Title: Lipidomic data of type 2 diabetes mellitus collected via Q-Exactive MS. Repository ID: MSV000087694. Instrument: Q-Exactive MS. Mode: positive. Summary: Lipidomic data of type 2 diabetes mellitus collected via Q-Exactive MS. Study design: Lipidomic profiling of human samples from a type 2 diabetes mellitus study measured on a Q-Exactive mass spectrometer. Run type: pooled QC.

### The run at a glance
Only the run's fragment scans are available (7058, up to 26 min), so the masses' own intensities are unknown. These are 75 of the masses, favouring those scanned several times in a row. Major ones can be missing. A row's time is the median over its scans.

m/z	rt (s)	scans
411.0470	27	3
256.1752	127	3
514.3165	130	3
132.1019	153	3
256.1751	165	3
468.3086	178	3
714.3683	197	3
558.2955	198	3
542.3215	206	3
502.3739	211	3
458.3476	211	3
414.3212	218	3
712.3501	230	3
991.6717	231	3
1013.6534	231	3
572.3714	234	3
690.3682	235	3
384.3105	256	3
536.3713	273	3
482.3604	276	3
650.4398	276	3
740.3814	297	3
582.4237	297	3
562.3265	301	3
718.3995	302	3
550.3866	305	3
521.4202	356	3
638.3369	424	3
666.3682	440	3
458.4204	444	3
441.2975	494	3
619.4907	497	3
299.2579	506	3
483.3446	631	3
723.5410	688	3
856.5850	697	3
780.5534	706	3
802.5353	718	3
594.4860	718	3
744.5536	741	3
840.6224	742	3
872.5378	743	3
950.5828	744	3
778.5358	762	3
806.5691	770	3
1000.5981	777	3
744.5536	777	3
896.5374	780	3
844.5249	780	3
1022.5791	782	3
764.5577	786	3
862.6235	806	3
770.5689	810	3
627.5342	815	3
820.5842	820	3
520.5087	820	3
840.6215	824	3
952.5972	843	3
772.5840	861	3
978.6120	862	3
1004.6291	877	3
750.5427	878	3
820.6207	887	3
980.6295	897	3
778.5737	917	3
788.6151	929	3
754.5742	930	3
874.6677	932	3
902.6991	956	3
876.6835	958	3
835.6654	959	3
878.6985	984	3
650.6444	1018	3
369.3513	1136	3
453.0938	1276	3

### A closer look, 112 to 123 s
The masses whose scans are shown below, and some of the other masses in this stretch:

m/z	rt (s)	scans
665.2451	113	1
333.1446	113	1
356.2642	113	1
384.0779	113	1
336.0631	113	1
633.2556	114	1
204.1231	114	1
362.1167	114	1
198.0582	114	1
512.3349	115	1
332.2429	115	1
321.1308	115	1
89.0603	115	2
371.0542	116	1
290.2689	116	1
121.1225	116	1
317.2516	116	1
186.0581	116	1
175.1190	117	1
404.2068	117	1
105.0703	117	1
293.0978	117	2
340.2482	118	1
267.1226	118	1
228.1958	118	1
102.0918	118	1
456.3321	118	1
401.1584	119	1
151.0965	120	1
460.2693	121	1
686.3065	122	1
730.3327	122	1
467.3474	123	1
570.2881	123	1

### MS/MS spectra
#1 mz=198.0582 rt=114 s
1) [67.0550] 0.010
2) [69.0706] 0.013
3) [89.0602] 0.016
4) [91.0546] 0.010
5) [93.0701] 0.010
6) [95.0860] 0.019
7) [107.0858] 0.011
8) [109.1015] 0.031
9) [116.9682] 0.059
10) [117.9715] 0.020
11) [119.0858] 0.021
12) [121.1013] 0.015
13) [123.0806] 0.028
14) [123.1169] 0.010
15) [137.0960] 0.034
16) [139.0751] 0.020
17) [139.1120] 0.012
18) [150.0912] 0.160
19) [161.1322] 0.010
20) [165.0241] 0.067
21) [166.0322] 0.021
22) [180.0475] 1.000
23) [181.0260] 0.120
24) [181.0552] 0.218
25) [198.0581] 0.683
Tentative composition C9H12NO2S+.
Peaks:
198.0581 C9H12NO2S+ (precursor)
181.0552 C9H11NOS+•
180.0475 C9H10NOS+ (loss of H2O)
150.0912 C9H12NO+ (loss of OS)

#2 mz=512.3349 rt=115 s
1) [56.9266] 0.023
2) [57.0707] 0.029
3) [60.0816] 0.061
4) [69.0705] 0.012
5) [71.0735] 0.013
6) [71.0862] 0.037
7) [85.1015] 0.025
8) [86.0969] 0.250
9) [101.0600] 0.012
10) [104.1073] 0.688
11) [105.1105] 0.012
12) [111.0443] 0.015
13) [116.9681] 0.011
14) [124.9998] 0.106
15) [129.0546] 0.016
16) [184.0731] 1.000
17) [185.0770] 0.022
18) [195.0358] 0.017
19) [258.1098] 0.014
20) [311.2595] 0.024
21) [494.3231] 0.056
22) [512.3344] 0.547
A weak lead: LPC 16:0;O, C24H50NO8P, [M+H]+.
Peaks:
512.3344 C24H51NO8P+ (precursor)
184.0731 C5H15NO4P+
124.9998 C2H6O4P+
104.1073 C5H14NO+
86.0969 C5H12N+
60.0816 C3H10N+

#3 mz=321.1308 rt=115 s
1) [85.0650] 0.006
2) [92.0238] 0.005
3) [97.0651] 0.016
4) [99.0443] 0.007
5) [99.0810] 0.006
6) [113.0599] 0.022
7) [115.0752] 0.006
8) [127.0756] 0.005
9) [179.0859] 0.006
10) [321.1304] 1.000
Likely Hexaethylene glycol, OCCOCCOCCOCCOCCOCCO (C12H26O7, [M+K]+). Likely class: Organooxygen compounds. Another ion of the same compound would help confirm this.
Peaks:
321.1304 C12H26KO7+ (precursor)
127.0756 C7H11O2+
115.0752 C6H11O2+
113.0599 C6H9O2+
99.0810 C6H11O+
99.0443 C5H7O2+
97.0651 C6H9O+
85.0650 C5H9O+

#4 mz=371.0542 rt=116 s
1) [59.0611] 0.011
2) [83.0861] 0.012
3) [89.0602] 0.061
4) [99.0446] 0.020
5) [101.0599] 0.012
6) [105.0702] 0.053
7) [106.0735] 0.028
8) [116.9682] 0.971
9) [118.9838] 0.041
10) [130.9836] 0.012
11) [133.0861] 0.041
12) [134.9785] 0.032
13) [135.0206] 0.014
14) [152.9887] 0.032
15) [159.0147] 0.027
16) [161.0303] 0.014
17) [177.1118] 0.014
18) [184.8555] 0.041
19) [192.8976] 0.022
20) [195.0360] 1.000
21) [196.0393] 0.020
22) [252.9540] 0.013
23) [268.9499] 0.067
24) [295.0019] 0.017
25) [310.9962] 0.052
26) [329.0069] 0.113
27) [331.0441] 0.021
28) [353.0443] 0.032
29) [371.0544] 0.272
Likely metal adduct ion.

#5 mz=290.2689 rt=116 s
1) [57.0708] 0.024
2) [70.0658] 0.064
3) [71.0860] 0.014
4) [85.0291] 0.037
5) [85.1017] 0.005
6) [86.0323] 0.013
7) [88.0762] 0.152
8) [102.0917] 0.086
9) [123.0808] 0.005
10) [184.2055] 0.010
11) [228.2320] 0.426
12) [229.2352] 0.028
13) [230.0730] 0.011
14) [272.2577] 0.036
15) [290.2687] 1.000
Likely 2-[decyl-[2-(2-hydroxyethoxy)ethyl]amino]ethanol, CCCCCCCCCCN(CCO)CCOCCO or a close isomer (C16H35NO3, [M+H]+).
Peaks:
290.2687 C16H36NO3+ (precursor)
228.2320 C14H30NO+ (loss of C2H6O2)
102.0917 C5H12NO+
88.0762 C4H10NO+
85.0291 C4H5O2+
70.0658 C4H8N+
57.0708 C4H9+

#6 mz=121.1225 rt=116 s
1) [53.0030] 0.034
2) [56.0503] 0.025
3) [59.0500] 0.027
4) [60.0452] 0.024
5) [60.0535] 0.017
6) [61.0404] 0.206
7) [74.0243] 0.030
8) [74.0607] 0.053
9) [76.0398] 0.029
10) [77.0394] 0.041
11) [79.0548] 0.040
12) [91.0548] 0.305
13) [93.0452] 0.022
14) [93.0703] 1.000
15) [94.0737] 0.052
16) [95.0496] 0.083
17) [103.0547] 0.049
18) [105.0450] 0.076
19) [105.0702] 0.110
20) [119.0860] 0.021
No annotation.

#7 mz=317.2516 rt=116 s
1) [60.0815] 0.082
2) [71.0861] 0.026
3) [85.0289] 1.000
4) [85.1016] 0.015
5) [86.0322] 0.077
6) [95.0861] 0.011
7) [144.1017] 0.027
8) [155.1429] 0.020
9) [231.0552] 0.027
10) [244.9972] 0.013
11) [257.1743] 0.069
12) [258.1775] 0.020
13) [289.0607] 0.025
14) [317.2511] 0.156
Ion formula C17H34NO4+; adduct and structure open. Likely class: Fatty Acyls. What was isolated is the M+1 isotope of that ion.

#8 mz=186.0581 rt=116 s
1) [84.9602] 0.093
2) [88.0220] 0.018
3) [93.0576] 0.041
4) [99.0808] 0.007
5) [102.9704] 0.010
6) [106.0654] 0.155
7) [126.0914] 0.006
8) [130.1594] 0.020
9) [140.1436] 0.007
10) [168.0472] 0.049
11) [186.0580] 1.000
Tentative composition C8H12NO2S+.
Peaks:
186.0580 C8H12NO2S+ (precursor)
126.0914 C7H12NO+ (loss of COS)
106.0654 C7H8N+ (loss of CH4O2S)
99.0808 C6H11O+ (loss of C2HNOS)
93.0576 C6H7N+•
88.0220 C3H6NS+ (loss of C5H6O2)

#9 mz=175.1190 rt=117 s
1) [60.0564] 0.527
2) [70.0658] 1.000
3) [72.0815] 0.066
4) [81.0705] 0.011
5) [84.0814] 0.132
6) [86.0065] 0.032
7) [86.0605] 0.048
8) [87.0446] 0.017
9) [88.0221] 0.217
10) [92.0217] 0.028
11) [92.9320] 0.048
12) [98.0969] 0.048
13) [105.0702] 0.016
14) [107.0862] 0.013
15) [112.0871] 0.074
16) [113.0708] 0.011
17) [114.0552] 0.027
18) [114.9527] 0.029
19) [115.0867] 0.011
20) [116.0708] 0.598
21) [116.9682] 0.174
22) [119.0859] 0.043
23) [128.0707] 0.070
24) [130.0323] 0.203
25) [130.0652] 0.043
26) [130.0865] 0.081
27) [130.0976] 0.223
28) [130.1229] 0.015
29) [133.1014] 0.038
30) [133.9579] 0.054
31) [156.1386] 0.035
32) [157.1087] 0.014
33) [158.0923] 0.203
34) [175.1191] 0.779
[M+H]+ of C6H14N4O2; best candidate, uncertain: Arginine, NC(N)=NCCCC(N)C(=O)O.
Chance of each structure for C6H14N4O2 [M+H]+:
Arginine, NC(N)=NCCCC(N)C(=O)O, p=68%
not listed, p=32%
Peaks:
175.1191 C6H15N4O2+ (precursor)
158.0923 C6H12N3O2+ (loss of NH3)
130.0976 C5H12N3O+ (loss of CH3NO)
116.0708 C5H10NO2+ (loss of CH5N3)
112.0871 C5H10N3+ (loss of CH5NO2)
86.0605 C4H8NO+ (loss of C2H7N3O)
84.0814 C5H10N+ (loss of CH5N3O2)
72.0815 C4H10N+
70.0658 C4H8N+

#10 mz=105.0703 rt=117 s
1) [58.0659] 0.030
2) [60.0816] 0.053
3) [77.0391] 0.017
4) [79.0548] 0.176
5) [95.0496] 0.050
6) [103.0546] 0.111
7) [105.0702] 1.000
Ion formula C8H9+; adduct and structure open.

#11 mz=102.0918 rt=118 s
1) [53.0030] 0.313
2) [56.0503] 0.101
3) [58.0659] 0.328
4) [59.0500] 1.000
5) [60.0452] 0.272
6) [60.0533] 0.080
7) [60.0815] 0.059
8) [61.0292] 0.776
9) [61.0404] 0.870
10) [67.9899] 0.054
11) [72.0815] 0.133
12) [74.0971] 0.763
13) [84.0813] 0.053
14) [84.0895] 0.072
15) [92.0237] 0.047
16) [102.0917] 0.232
Tentative composition C5H12NO+.
Peaks:
102.0917 C5H12NO+ (precursor)
84.0813 C5H10N+ (loss of H2O)
74.0971 C4H12N+ (loss of CO)
72.0815 C4H10N+ (loss of CH2O)
60.0815 C3H10N+ (loss of C2H2O)
60.0452 C2H6NO+ (loss of C3H6)
59.0500 C3H7O+ (loss of C2H5N)
58.0659 C3H8N+ (loss of C2H4O)
56.0503 C3H6N+ (loss of C2H6O)

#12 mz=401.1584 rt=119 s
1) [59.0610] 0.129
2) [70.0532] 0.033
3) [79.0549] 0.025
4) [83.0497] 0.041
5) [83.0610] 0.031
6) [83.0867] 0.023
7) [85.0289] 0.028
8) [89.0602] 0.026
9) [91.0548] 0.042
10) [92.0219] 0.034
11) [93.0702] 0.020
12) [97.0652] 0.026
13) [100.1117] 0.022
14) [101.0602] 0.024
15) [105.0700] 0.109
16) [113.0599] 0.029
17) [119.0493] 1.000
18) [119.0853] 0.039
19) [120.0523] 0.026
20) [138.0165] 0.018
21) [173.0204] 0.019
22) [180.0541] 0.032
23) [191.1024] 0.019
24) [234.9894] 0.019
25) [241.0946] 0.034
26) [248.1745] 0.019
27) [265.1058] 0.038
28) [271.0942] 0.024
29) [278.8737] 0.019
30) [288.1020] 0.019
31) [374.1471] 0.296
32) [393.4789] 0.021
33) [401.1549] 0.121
C22H25O7+; most likely C22H24O7 as [M+H]+. No structure assigned. Likely class: Benzene and substituted derivatives.
Peaks:
119.0493 C8H7O+
105.0700 C8H9+
91.0548 C7H7+
83.0497 C5H7O+

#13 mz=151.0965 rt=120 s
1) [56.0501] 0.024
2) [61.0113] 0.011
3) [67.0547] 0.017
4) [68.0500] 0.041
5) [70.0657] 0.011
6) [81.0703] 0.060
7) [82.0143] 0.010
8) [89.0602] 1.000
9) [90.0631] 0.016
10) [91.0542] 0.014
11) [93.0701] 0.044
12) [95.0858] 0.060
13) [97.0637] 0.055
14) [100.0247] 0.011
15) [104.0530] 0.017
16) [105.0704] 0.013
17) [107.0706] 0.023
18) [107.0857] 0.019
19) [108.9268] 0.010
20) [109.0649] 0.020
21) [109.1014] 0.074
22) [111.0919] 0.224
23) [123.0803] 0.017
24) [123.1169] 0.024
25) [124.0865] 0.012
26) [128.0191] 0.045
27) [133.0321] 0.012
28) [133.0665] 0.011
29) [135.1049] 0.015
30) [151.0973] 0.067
Likely Triethylene glycol, OCCOCCOCCO (C6H14O4, [M+H]+). Likely class: Organooxygen compounds.
Chance of each structure for C6H14O4 [M+H]+:
Triethylene glycol, OCCOCCOCCO, p=76%
not listed, p=24%
Peaks:
151.0973 C6H15O4+ (precursor)
89.0602 C4H9O2+ (*CCOCCO)

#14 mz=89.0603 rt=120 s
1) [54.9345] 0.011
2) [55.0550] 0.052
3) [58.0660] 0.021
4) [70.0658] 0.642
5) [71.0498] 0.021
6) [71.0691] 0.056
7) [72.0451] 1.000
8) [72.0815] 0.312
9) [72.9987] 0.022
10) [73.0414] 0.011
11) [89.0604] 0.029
Not annotated.

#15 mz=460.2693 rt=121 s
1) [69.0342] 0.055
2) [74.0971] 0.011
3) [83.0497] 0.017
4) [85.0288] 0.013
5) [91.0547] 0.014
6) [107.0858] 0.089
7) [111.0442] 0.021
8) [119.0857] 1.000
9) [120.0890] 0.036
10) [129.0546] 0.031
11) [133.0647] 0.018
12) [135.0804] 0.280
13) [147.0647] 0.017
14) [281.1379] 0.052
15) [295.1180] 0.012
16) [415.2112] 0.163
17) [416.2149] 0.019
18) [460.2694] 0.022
Small ions: 135.0804 C9H11O+, 119.0857 C9H11+, 107.0858 C8H11+.

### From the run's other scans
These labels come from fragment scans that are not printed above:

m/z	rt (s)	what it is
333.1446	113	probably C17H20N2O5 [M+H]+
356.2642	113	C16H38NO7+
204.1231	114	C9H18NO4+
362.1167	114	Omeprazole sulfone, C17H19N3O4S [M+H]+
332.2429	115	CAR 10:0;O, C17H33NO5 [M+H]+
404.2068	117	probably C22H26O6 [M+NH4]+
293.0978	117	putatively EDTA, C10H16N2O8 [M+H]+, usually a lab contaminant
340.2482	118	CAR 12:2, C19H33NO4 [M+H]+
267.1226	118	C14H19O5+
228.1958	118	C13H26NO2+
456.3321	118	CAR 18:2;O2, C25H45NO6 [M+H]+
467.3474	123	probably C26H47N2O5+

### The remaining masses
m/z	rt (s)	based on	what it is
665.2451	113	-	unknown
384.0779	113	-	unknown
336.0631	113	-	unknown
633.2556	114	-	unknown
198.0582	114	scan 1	tentatively C9H12NO2S+
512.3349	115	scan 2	tentatively LPC 16:0;O, C24H50NO8P [M+H]+
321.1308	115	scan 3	likely Hexaethylene glycol, C12H26O7 [M+K]+, usually a lab contaminant
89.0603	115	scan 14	unknown
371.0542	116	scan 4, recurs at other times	probably a metal adduct ion (perhaps background, or a peak's tail)
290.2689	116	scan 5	likely 2-[decyl-[2-(2-hydroxyethoxy)ethyl]amino]ethanol or an isomer, C16H35NO3 [M+H]+, usually a lab contaminant
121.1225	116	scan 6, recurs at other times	unknown (perhaps background, or a peak's tail)
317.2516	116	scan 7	perhaps an isotope peak of C17H34NO4+
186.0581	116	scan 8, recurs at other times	tentatively C8H12NO2S+ (perhaps background, or a peak's tail)
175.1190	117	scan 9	tentatively Arginine, C6H14N4O2 [M+H]+
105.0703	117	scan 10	probably C8H9+
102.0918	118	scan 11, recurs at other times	tentatively C5H12NO+ (perhaps background, or a peak's tail)
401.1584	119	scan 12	probably C22H24O7 [M+H]+
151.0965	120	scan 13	likely Triethylene glycol, C6H14O4 [M+H]+, usually a lab contaminant
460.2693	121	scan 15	unknown
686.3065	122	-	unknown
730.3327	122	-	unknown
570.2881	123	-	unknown